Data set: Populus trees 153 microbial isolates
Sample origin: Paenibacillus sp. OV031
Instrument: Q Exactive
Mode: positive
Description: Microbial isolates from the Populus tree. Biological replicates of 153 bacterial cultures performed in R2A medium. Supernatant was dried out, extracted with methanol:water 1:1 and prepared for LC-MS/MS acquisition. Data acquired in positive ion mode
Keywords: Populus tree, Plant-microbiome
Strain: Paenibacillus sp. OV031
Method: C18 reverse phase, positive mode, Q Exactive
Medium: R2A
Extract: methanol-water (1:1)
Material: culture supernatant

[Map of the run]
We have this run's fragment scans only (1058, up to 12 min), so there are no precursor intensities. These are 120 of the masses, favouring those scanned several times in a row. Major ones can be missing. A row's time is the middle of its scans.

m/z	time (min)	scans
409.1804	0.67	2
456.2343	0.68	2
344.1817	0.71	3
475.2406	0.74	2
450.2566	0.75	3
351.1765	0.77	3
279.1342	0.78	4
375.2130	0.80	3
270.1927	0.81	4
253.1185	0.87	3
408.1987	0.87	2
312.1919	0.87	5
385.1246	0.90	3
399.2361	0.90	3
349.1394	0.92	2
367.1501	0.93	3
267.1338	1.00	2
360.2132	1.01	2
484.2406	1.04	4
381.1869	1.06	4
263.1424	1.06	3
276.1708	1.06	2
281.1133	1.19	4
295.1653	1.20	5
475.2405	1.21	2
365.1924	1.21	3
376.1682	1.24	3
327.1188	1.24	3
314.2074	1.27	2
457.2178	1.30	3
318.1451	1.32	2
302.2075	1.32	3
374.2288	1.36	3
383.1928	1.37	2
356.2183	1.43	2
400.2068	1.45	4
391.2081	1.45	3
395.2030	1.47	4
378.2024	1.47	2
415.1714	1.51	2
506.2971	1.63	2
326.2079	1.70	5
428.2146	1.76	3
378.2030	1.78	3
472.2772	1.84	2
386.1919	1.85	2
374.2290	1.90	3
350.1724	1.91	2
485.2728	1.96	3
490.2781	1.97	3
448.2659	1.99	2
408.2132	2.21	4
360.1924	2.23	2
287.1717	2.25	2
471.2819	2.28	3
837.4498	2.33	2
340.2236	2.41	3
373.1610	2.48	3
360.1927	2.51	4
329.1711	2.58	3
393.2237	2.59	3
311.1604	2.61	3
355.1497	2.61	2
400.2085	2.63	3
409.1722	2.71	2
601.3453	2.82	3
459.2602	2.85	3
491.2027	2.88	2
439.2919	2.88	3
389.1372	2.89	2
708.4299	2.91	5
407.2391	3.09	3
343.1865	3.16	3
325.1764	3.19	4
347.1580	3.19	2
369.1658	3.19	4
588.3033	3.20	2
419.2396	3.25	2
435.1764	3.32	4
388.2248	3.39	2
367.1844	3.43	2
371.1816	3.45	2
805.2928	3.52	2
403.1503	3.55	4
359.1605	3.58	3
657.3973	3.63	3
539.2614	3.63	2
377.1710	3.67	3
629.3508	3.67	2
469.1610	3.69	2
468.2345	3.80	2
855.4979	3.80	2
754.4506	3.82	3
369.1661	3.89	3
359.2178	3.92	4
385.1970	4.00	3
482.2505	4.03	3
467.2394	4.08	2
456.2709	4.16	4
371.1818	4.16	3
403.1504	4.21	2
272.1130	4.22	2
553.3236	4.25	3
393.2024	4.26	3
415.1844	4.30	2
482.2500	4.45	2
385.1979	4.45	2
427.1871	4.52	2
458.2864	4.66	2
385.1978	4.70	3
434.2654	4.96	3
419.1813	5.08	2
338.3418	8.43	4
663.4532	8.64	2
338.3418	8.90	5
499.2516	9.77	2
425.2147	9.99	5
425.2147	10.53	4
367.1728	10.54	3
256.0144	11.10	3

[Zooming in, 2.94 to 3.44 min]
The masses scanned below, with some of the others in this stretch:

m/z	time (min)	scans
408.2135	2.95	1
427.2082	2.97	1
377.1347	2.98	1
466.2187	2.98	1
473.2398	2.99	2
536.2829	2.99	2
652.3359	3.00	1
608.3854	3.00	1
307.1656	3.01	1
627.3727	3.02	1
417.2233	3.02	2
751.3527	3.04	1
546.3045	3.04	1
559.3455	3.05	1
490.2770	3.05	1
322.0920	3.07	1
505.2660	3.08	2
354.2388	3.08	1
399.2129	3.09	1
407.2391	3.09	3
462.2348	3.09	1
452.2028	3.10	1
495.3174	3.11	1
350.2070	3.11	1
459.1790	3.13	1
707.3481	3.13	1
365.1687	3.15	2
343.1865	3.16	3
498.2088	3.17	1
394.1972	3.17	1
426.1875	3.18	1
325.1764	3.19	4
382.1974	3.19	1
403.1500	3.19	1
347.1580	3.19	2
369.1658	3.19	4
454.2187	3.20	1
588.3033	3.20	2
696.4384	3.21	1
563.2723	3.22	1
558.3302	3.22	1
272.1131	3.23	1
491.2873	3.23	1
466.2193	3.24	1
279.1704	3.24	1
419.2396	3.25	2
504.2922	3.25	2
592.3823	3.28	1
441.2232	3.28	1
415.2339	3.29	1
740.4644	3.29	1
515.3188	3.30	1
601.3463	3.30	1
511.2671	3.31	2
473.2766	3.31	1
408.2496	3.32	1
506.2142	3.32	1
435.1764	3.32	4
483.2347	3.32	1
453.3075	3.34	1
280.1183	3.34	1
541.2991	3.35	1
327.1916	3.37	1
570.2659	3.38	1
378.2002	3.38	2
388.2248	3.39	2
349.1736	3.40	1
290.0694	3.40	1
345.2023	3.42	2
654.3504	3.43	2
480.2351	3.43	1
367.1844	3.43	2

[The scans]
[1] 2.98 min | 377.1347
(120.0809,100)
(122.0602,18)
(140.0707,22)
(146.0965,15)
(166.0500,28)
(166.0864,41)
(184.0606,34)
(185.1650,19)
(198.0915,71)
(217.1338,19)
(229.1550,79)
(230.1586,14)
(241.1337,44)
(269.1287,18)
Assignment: Ion formula probably C18H21N2O7+.
Peak assignments:
- 269.1287: C16H17N2O2+
- 241.1337: C15H17N2O+
- 217.1338: C13H17N2O+
- 198.0915: C13H12NO+
- 184.0606: C8H10NO4+
- 166.0864: C9H12NO2+
- 166.0500: C8H8NO3+
- 146.0965: C10H12N+
- 140.0707: C7H10NO2+
- 122.0602: C7H8NO+

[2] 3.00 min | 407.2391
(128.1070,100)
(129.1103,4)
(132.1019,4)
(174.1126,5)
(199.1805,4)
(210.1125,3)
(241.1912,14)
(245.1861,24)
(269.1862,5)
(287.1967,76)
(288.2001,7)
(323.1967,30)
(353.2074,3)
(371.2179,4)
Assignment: Likely formula C18H34N2O8 ([M+H]+, ion C18H35N2O8+).
Peak assignments:
- 371.2179: C18H31N2O6+
- 323.1967: C17H27N2O4+
- 287.1967: C14H27N2O4+
- 269.1862: C14H25N2O3+
- 245.1861: C12H25N2O3+
- 241.1912: C13H25N2O2+
- 174.1126: C8H16NO3+
- 132.1019: C6H14NO2+
- 128.1070: C7H14NO+

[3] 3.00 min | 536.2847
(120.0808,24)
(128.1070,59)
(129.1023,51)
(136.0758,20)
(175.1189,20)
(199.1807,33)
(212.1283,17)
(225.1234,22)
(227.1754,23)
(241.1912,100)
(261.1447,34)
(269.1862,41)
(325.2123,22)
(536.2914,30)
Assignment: By mass alone: 136.0758 C8H10NO+, 128.1070 C7H14NO+. Commonly read as 136.0758 (tyrosine immonium), though other structures fit. No formula scored well. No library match.

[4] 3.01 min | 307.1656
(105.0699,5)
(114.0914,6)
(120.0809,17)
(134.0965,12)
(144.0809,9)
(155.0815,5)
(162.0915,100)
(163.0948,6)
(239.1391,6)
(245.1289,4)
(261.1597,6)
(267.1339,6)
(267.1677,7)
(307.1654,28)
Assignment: The ion is C16H23N2O4+. Class: Carboxylic acids and derivatives.
Peak assignments:
- 307.1654: C16H23N2O4+ precursor
- 267.1339: C13H19N2O4+
- 261.1597: C15H21N2O2+
- 245.1289: C14H17N2O2+
- 239.1391: C12H19N2O3+
- 162.0915: C10H12NO+
- 155.0815: C7H11N2O2+
- 144.0809: C10H10N+
- 134.0965: C9H12N+
- 114.0914: C6H12NO+
- 105.0699: C8H9+

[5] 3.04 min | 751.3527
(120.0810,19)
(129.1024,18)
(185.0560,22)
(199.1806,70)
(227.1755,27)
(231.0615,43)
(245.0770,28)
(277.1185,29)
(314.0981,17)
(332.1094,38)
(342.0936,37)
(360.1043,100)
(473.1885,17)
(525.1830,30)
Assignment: Likely formula C34H50N6O13 ([M+H]+, ion C34H51N6O13+). Class: Carboxylic acids and derivatives.
Peak assignments:
- 525.1830: C22H29N4O11+
- 473.1885: C19H29N4O10+
- 360.1043: C13H18N3O9+
- 342.0936: C13H16N3O8+
- 332.1094: C12H18N3O8+
- 314.0981: C12H16N3O7+
- 277.1185: C14H17N2O4+
- 245.0770: C9H13N2O6+
- 231.0615: C8H11N2O6+
- 227.1755: C12H23N2O2+
- 199.1806: C11H23N2O+
- 185.0560: C7H9N2O4+

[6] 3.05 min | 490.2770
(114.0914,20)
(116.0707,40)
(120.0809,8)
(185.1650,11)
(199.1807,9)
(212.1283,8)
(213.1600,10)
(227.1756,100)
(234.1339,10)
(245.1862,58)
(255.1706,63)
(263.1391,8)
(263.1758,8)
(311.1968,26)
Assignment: Ion formula probably C22H40N3O9+. Another ion of the same compound would help confirm this.
Peak assignments:
- 311.1968: C16H27N2O4+
- 263.1758: C15H23N2O2+
- 263.1391: C14H19N2O3+
- 255.1706: C13H23N2O3+
- 245.1862: C12H25N2O3+
- 234.1339: C10H20NO5+
- 227.1756: C12H23N2O2+
- 213.1600: C11H21N2O2+
- 212.1283: C11H18NO3+
- 199.1807: C11H23N2O+
- 185.1650: C10H21N2O+
- 116.0707: C5H10NO2+
- 114.0914: C6H12NO+

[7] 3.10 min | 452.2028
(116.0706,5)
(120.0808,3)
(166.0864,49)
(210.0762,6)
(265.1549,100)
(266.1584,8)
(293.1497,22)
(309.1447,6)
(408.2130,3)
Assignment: Ion formula probably C21H30N3O8+.
Peak assignments:
- 309.1447: C15H21N2O5+
- 293.1497: C15H21N2O4+
- 265.1549: C14H21N2O3+
- 210.0762: C10H12NO4+
- 166.0864: C9H12NO2+
- 116.0706: C5H10NO2+

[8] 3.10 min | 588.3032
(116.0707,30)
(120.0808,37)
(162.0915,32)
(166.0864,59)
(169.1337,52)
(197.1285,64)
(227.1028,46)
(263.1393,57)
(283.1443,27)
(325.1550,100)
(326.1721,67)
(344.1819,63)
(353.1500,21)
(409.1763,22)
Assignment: [M+H]+ of C29H41N5O8; a weak lead is CC(C)C(NC(=O)C1CCCN1)C(=O)NC(CCC(=O)O)C(=O)N1CCCC1C(=O)NC(Cc1ccccc1)C(=O)O or something close to it.
Peak assignments:
- 409.1763: C23H25N2O5+
- 353.1500: C20H21N2O4+
- 344.1819: C15H26N3O6+
- 326.1721: C15H24N3O5+
- 325.1550: C19H21N2O3+
- 283.1443: C17H19N2O2+
- 263.1393: C14H19N2O3+
- 227.1028: C10H15N2O4+
- 197.1285: C10H17N2O2+
- 169.1337: C9H17N2O+
- 166.0864: C9H12NO2+
- 162.0915: C10H12NO+
- 116.0707: C5H10NO2+

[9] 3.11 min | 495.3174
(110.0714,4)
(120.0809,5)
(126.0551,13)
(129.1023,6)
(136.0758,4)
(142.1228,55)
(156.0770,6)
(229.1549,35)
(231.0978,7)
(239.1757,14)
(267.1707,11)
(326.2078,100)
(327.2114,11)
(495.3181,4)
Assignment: Likely formula C25H42N4O6 ([M+H]+, ion C25H43N4O6+). Class: Polypeptides.
Peak assignments:
- 495.3181: C25H43N4O6+ precursor
- 326.2078: C16H28N3O4+
- 267.1707: C14H23N2O3+
- 239.1757: C13H23N2O2+
- 231.0978: C9H15N2O5+
- 229.1549: C11H21N2O3+
- 156.0770: C6H10N3O2+
- 142.1228: C8H16NO+
- 126.0551: C6H8NO2+
- 110.0714: C5H8N3+

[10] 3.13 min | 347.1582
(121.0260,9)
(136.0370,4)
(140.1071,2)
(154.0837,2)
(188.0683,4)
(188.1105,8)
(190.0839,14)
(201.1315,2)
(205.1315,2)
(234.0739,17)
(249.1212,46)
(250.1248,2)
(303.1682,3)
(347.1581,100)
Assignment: Likely formula C16H24N2O5 ([M+Na]+, ion C16H24N2NaO5+).
Peak assignments:
- 347.1581: C16H24N2NaO5+ precursor
- 303.1682: C15H24N2NaO3+
- 249.1212: C11H18N2NaO3+
- 234.0739: C10H13NNaO4+
- 205.1315: C10H18N2NaO+
- 190.0839: C9H13NNaO2+
- 188.0683: C9H11NNaO2+
- 154.0837: C6H13NNaO2+
- 140.1071: C8H14NO+
- 136.0370: C5H7NNaO2+
- 121.0260: C5H6NaO2+

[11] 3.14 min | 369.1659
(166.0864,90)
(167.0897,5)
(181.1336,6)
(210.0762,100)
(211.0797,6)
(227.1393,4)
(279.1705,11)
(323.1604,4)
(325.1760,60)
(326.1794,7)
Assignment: Likely formula C17H24N2O7 ([M+H]+, ion C17H25N2O7+). Class: Carboxylic acids and derivatives.
Peak assignments:
- 325.1760: C16H25N2O5+
- 323.1604: C16H23N2O5+
- 279.1705: C15H23N2O3+
- 227.1393: C11H19N2O3+
- 210.0762: C10H12NO4+
- 181.1336: C10H17N2O+
- 166.0864: C9H12NO2+

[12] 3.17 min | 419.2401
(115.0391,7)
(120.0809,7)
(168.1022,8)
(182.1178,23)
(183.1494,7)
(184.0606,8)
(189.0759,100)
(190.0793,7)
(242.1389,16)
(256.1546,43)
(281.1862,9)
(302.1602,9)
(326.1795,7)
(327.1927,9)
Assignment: Ion formula probably C19H35N2O8+.
Peak assignments:
- 327.1927: C16H27N2O5+
- 302.1602: C14H24NO6+
- 281.1862: C15H25N2O3+
- 256.1546: C13H22NO4+
- 242.1389: C12H20NO4+
- 189.0759: C8H13O5+
- 184.0606: C8H10NO4+
- 183.1494: C10H19N2O+
- 182.1178: C10H16NO2+
- 168.1022: C9H14NO2+
- 115.0391: C5H7O3+

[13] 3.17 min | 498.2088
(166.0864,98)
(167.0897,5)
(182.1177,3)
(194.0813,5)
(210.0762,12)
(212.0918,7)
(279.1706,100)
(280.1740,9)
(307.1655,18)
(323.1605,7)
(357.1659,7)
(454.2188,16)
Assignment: Mass differences fit CO2 to 454.2188. Formula candidates: C22H32N3O10+, score 0.33. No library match.

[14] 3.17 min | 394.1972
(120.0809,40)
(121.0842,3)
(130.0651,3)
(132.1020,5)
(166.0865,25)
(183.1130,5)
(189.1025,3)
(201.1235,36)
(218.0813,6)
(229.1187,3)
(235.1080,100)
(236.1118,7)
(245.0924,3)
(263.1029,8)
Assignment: Likely formula C19H27N3O6 ([M+H]+, ion C19H28N3O6+).
Peak assignments:
- 263.1029: C13H15N2O4+
- 235.1080: C12H15N2O3+
- 218.0813: C12H12NO3+
- 201.1235: C9H17N2O3+
- 183.1130: C9H15N2O2+
- 166.0865: C9H12NO2+
- 132.1020: C6H14NO2+
Possible structures for C19H27N3O6 [M+H]+ (probability):
- Asp-Phe-Leu, CC(C)CC(NC(=O)C(Cc1ccccc1)NC(=O)C(N)CC(=O)O)C(=O)O: 0.11
- Asp-Phe-Ile, CCC(C)C(NC(=O)C(Cc1ccccc1)NC(=O)C(N)CC(=O)O)C(=O)O: 0.08
- not listed: 0.81

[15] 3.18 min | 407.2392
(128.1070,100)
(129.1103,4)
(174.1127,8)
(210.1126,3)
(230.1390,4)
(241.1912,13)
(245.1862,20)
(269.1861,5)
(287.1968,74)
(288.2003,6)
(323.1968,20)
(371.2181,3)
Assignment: Likely formula C18H34N2O8 ([M+H]+, ion C18H35N2O8+).
Peak assignments:
- 323.1968: C17H27N2O4+
- 287.1968: C14H27N2O4+
- 269.1861: C14H25N2O3+
- 245.1862: C12H25N2O3+
- 241.1912: C13H25N2O2+
- 174.1127: C8H16NO3+
- 128.1070: C7H14NO+

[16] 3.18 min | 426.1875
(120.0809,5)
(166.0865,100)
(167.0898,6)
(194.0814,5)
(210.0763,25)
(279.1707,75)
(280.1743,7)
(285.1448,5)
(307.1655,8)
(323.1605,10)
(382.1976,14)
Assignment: Ion formula probably C19H28N3O8+.
Peak assignments:
- 382.1976: C18H28N3O6+
- 323.1605: C16H23N2O5+
- 307.1655: C16H23N2O4+
- 285.1448: C13H21N2O5+
- 279.1707: C15H23N2O3+
- 210.0763: C10H12NO4+
- 194.0814: C10H12NO3+
- 166.0865: C9H12NO2+

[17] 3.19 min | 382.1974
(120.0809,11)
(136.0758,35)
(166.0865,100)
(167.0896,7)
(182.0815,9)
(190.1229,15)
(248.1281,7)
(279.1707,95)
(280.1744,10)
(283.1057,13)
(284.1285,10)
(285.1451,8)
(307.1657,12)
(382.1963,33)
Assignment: Likely formula C18H27N3O6 ([M+H]+, ion C18H28N3O6+).
Peak assignments:
- 382.1963: C18H28N3O6+ precursor
- 307.1657: C16H23N2O4+
- 285.1451: C13H21N2O5+
- 284.1285: C17H18NO3+
- 283.1057: C13H17NO6+•
- 279.1707: C15H23N2O3+
- 248.1281: C14H18NO3+
- 190.1229: C12H16NO+
- 182.0815: C9H12NO3+
- 166.0865: C9H12NO2+
- 136.0758: C8H10NO+

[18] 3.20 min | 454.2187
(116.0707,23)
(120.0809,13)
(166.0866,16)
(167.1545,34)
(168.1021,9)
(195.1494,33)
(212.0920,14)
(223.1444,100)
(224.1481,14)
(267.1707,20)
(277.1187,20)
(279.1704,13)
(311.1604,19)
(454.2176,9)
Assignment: Ion formula probably C21H32N3O8+.
Peak assignments:
- 454.2176: C21H32N3O8+ precursor
- 311.1604: C15H23N2O5+
- 279.1704: C15H23N2O3+
- 277.1187: C14H17N2O4+
- 267.1707: C14H23N2O3+
- 223.1444: C12H19N2O2+
- 212.0920: C10H14NO4+
- 195.1494: C11H19N2O+
- 168.1021: C9H14NO2+
- 167.1545: C10H19N2+
- 166.0866: C9H12NO2+
- 116.0707: C5H10NO2+

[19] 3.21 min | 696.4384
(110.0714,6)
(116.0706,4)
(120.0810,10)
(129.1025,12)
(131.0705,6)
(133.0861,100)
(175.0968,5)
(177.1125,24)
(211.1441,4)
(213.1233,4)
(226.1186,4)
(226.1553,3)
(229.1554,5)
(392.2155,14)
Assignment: Tentatively HO-PEG15-OH, OCCOCCOCCOCCOCCOCCOCCOCCOCCOCCOCCOCCOCCOCCOCCO (C30H62O16, [M+NH4]+).
Peak assignments:
- 177.1125: C8H17O4+
- 175.0968: C8H15O4+
- 133.0861: C6H13O3+
- 131.0705: C6H11O3+
Possible structures for C30H62O16 [M+NH4]+ (probability):
- HO-PEG15-OH, OCCOCCOCCOCCOCCOCCOCCOCCOCCOCCOCCOCCOCCOCCOCCO: 0.54
- not listed: 0.46

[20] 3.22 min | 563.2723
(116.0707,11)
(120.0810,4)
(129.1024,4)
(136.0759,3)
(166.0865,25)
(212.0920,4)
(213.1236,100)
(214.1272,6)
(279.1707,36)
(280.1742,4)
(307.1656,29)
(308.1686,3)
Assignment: Ion formula probably C27H39N4O9+. Another ion of the same compound would help confirm this.
Peak assignments:
- 307.1656: C16H23N2O4+
- 279.1707: C15H23N2O3+
- 213.1236: C10H17N2O3+
- 212.0920: C10H14NO4+
- 166.0865: C9H12NO2+
- 116.0707: C5H10NO2+

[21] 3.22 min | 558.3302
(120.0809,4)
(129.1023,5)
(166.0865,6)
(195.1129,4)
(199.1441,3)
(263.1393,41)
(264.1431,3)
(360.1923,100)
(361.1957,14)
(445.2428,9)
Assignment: [M+H]+ of C29H43N5O6; probably CC(C)C(N)C(=O)NC(C(=O)N1CCCC1C(=O)N1CCCC1C(=O)NC(Cc1ccccc1)C(=O)O)C(C)C or a near isomer. Class: Polypeptides.
Peak assignments:
- 360.1923: C19H26N3O4+
- 263.1393: C14H19N2O3+
- 166.0865: C9H12NO2+

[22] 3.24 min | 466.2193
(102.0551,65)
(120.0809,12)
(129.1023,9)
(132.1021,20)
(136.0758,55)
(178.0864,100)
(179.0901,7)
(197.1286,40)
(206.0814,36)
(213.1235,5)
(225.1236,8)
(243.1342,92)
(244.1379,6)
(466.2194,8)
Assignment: Likely formula C22H31N3O8 ([M+H]+, ion C22H32N3O8+).
Peak assignments:
- 466.2194: C22H32N3O8+ precursor
- 243.1342: C11H19N2O4+
- 225.1236: C11H17N2O3+
- 213.1235: C10H17N2O3+
- 206.0814: C11H12NO3+
- 197.1286: C10H17N2O2+
- 178.0864: C10H12NO2+
- 136.0758: C8H10NO+
- 132.1021: C6H14NO2+
- 102.0551: C4H8NO2+

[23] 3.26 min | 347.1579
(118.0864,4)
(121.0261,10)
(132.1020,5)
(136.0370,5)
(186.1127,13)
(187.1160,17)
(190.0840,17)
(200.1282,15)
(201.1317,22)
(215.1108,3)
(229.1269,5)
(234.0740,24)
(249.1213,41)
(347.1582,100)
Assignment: Likely formula C16H24N2O5 ([M+Na]+, ion C16H24N2NaO5+).
Peak assignments:
- 347.1582: C16H24N2NaO5+ precursor
- 249.1213: C11H18N2NaO3+
- 234.0740: C10H13NNaO4+
- 200.1282: C10H18NO3+
- 190.0840: C9H13NNaO2+
- 186.1127: C9H16NO3+
- 136.0370: C5H7NNaO2+
- 132.1020: C6H14NO2+
- 121.0261: C5H6NaO2+
- 118.0864: C5H12NO2+

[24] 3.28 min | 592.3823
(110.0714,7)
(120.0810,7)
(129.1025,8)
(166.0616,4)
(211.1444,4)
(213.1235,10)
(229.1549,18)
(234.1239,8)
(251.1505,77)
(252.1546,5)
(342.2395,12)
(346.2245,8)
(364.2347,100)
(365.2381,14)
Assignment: [M+H]+ of C29H49N7O6; a weak lead is CCC(C)C(NC(=O)C1CCCN1C(=O)C(Cc1cnc[nH]1)NC(=O)C(CC(C)C)NC(=O)C(N)CC(C)C)C(=O)O or something close to it. Class: Polypeptides.
Peak assignments:
- 364.2347: C18H30N5O3+
- 346.2245: C18H28N5O2+
- 251.1505: C12H19N4O2+
- 234.1239: C12H16N3O2+
- 229.1549: C11H21N2O3+
- 213.1235: C10H17N2O3+
- 166.0616: C7H8N3O2+
- 110.0714: C5H8N3+

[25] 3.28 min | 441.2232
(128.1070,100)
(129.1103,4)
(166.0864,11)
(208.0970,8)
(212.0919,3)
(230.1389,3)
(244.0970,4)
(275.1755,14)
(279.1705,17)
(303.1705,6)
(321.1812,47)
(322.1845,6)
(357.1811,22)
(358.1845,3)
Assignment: Likely formula C21H32N2O8 ([M+H]+, ion C21H33N2O8+). Class: Carboxylic acids and derivatives.
Peak assignments:
- 357.1811: C20H25N2O4+
- 321.1812: C17H25N2O4+
- 303.1705: C17H23N2O3+
- 279.1705: C15H23N2O3+
- 275.1755: C16H23N2O2+
- 208.0970: C11H14NO3+
- 166.0864: C9H12NO2+
- 128.1070: C7H14NO+
Possible structures for C21H32N2O8 [M+H]+ (probability):
- CC(C)CC(NC1OC(CO)C(O)C(O)C1O)C(=O)NC(Cc1ccccc1)C(=O)O (in silico): 0.11
- not listed: 0.89

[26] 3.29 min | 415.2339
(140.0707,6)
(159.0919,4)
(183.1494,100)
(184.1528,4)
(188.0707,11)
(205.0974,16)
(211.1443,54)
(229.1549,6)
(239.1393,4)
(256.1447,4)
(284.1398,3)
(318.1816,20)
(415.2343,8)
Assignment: [M+H]+ of C22H30N4O4; a weak lead is CC(C)CC(NC(=O)C1CCCN1)C(=O)NC(Cc1c[nH]c2ccccc12)C(=O)O or something close to it.
Peak assignments:
- 415.2343: C22H31N4O4+ precursor
- 318.1816: C17H24N3O3+
- 229.1549: C11H21N2O3+
- 211.1443: C11H19N2O2+
- 205.0974: C11H13N2O2+
- 188.0707: C11H10NO2+
- 183.1494: C10H19N2O+
- 159.0919: C10H11N2+
- 140.0707: C7H10NO2+

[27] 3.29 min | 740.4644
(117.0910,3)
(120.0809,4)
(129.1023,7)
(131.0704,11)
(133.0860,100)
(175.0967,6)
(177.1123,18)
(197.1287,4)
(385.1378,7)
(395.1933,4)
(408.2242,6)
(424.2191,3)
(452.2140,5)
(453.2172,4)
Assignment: [M+NH4]+ of C32H66O17; probably HO-PEG16-OH, OCCOCCOCCOCCOCCOCCOCCOCCOCCOCCOCCOCCOCCOCCOCCOCCO or a near isomer. Class: Organooxygen compounds.
Peak assignments:
- 177.1123: C8H17O4+
- 175.0967: C8H15O4+
- 133.0860: C6H13O3+
- 131.0704: C6H11O3+
Possible structures for C32H66O17 [M+NH4]+ (probability):
- HO-PEG16-OH, OCCOCCOCCOCCOCCOCCOCCOCCOCCOCCOCCOCCOCCOCCOCCOCCO: 0.46
- CCOC(O)COCCOCCOCCOCCOCCOCCOCCOCCOCCOCCOCCOCCOCCOCCO: 0.03
- not listed: 0.51

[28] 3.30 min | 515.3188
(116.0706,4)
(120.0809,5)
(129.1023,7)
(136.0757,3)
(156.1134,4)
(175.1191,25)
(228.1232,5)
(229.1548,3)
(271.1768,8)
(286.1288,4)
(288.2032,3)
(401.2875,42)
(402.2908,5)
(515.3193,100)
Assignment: Likely formula C23H42N6O7 ([M+H]+, ion C23H43N6O7+).
Peak assignments:
- 515.3193: C23H43N6O7+ precursor
- 401.2875: C18H37N6O4+
- 288.2032: C12H26N5O3+
- 286.1288: C13H20NO6+
- 271.1768: C12H23N4O3+
- 229.1548: C11H21N2O3+
- 228.1232: C11H18NO4+
- 175.1191: C6H15N4O2+
- 156.1134: C7H14N3O+
- 136.0757: C8H10NO+
- 116.0706: C5H10NO2+

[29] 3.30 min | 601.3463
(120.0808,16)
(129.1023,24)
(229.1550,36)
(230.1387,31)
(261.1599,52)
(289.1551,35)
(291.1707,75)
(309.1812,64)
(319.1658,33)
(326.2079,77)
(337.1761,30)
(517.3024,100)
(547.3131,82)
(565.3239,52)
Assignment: Likely formula C28H48N4O10 ([M+H]+, ion C28H49N4O10+).
Peak assignments:
- 565.3239: C28H45N4O8+
- 547.3131: C28H43N4O7+
- 337.1761: C17H25N2O5+
- 326.2079: C16H28N3O4+
- 319.1658: C17H23N2O4+
- 309.1812: C16H25N2O4+
- 291.1707: C16H23N2O3+
- 289.1551: C16H21N2O3+
- 261.1599: C15H21N2O2+
- 230.1387: C11H20NO4+
- 229.1550: C11H21N2O3+

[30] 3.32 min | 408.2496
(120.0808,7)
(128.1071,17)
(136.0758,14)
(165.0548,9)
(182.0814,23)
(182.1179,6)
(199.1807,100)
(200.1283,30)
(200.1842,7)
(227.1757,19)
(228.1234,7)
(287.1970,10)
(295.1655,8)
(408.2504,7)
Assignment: [M+H]+ of C21H33N3O5; a weak lead is Ile-Leu-Tyr, CCC(C)C(N)C(=O)NC(CC(C)C)C(=O)NC(Cc1ccc(O)cc1)C(=O)O or something close to it. Class: Polypeptides.
Peak assignments:
- 408.2504: C21H34N3O5+ precursor
- 295.1655: C15H23N2O4+
- 287.1970: C14H27N2O4+
- 228.1234: C11H18NO4+
- 227.1757: C12H23N2O2+
- 200.1283: C10H18NO3+
- 199.1807: C11H23N2O+
- 182.1179: C10H16NO2+
- 182.0814: C9H12NO3+
- 165.0548: C9H9O3+
- 136.0758: C8H10NO+
- 128.1071: C7H14NO+

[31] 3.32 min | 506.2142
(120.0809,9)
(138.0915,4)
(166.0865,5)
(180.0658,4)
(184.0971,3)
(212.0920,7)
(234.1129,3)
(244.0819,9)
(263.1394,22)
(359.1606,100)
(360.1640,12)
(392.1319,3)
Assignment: Likely formula C24H31N3O9 ([M+H]+, ion C24H32N3O9+).
Peak assignments:
- 359.1606: C19H23N2O5+
- 263.1394: C14H19N2O3+
- 244.0819: C10H14NO6+
- 212.0920: C10H14NO4+
- 180.0658: C9H10NO3+
- 166.0865: C9H12NO2+

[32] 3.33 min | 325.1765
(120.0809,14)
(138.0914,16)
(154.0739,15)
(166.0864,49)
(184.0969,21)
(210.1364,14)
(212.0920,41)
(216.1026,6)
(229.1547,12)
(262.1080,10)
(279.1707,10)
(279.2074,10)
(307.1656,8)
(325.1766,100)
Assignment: Comes out with scan 10, and the two masses fit one molecule, C16H24N2O5, as [M+Na]+ there and [M+H]+ here. The ion is then C16H25N2O5+.
Peak assignments:
- 325.1766: C16H25N2O5+ precursor
- 307.1656: C16H23N2O4+
- 279.1707: C15H23N2O3+
- 262.1080: C14H16NO4+
- 229.1547: C11H21N2O3+
- 216.1026: C13H14NO2+
- 212.0920: C10H14NO4+
- 210.1364: C11H18N2O2+•
- 184.0969: C9H14NO3+
- 166.0864: C9H12NO2+
- 154.0739: C7H10N2O2+•
- 138.0914: C8H12NO+

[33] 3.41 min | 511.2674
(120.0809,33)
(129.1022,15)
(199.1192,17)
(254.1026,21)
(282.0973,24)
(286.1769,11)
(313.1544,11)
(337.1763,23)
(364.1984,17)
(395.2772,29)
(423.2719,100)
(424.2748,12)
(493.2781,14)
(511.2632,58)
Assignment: No formula scored well. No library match.

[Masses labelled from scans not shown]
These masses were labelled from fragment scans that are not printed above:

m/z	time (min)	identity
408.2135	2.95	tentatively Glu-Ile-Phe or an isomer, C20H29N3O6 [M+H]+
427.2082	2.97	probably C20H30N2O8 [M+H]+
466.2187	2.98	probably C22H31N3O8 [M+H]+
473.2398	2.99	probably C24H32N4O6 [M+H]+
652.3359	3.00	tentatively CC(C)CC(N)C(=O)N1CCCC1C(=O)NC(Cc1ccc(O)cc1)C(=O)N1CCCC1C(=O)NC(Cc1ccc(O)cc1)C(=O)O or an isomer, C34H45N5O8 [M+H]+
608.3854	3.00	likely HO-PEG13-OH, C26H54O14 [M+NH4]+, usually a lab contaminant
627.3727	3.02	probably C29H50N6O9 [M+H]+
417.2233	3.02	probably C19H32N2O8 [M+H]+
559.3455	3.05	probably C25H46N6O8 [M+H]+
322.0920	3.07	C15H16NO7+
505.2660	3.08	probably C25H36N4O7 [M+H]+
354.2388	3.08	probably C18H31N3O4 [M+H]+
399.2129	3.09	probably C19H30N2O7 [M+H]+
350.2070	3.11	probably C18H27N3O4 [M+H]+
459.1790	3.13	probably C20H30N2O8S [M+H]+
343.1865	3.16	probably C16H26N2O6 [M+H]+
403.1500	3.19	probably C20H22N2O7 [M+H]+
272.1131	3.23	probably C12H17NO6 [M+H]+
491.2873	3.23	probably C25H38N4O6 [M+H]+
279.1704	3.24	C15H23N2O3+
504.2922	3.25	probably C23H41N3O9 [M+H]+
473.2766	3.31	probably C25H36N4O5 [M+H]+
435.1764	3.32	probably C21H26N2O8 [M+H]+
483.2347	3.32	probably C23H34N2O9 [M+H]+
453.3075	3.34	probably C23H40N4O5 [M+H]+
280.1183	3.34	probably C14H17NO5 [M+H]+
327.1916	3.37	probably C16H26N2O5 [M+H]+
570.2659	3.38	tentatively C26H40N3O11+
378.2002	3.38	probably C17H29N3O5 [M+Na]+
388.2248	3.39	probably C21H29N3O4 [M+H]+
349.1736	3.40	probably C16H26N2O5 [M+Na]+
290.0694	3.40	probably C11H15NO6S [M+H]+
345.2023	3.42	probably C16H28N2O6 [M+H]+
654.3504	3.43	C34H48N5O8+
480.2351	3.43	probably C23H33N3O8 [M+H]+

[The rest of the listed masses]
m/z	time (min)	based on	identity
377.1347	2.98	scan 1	tentatively C18H21N2O7+
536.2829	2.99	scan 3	not assigned
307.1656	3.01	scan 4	C16H23N2O4+
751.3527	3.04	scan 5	probably C34H50N6O13 [M+H]+
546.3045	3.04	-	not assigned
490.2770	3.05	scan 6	tentatively C22H40N3O9+
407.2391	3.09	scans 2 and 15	probably C18H34N2O8 [M+H]+
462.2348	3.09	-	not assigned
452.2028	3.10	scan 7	tentatively C21H30N3O8+
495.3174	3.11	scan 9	probably C25H42N4O6 [M+H]+
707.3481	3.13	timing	probably [2M+Na]+ of the molecule that gives 343.1865 (C16H26N2O6)
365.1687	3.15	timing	probably [M+Na]+ of the molecule that gives 343.1865 (C16H26N2O6)
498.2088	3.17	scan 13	not assigned
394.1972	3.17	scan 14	probably C19H27N3O6 [M+H]+
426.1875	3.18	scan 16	tentatively C19H28N3O8+
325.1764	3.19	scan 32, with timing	probably [M+H-H2O]+ of the molecule that gives 343.1865 (C16H26N2O6)
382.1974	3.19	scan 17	probably C18H27N3O6 [M+H]+
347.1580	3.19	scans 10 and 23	probably C16H24N2O5 [M+Na]+
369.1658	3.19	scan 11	probably C17H24N2O7 [M+H]+
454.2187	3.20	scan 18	tentatively C21H32N3O8+
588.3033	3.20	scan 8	tentatively CC(C)C(NC(=O)C1CCCN1)C(=O)NC(CCC(=O)O)C(=O)N1CCCC1C(=O)NC(Cc1ccccc1)C(=O)O or an isomer, C29H41N5O8 [M+H]+
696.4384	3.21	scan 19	tentatively HO-PEG15-OH, C30H62O16 [M+NH4]+, usually a lab contaminant
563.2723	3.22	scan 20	tentatively C27H39N4O9+
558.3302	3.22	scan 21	likely CC(C)C(N)C(=O)NC(C(=O)N1CCCC1C(=O)N1CCCC1C(=O)NC(Cc1ccccc1)C(=O)O)C(C)C or an isomer, C29H43N5O6 [M+H]+
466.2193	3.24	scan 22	probably C22H31N3O8 [M+H]+
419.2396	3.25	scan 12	tentatively C19H35N2O8+
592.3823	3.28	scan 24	tentatively CCC(C)C(NC(=O)C1CCCN1C(=O)C(Cc1cnc[nH]1)NC(=O)C(CC(C)C)NC(=O)C(N)CC(C)C)C(=O)O or an isomer, C29H49N7O6 [M+H]+
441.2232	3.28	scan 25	probably C21H32N2O8 [M+H]+
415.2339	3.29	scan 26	tentatively CC(C)CC(NC(=O)C1CCCN1)C(=O)NC(Cc1c[nH]c2ccccc12)C(=O)O or an isomer, C22H30N4O4 [M+H]+
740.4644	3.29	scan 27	likely HO-PEG16-OH or an isomer, C32H66O17 [M+NH4]+, usually a lab contaminant
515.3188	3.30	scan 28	probably C23H42N6O7 [M+H]+
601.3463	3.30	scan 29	probably C28H48N4O10 [M+H]+
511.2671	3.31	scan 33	not assigned
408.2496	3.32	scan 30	tentatively Ile-Leu-Tyr or an isomer, C21H33N3O5 [M+H]+
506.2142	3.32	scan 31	probably C24H31N3O9 [M+H]+
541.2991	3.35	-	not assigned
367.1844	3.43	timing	probably [M+Na]+ of the molecule that gives 345.2023 (C16H28N2O6)

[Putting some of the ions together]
- At 3.16 min, 4 masses probably come from one molecule, C16H26N2O6: 343.1865 [M+H]+, 365.1687 [M+Na]+, 325.1764 [M+H-H2O]+ and 707.3481 [2M+Na]+.
- At 3.42 min, 2 masses probably come from one molecule, C16H28N2O6: 345.2023 [M+H]+ and 367.1844 [M+Na]+.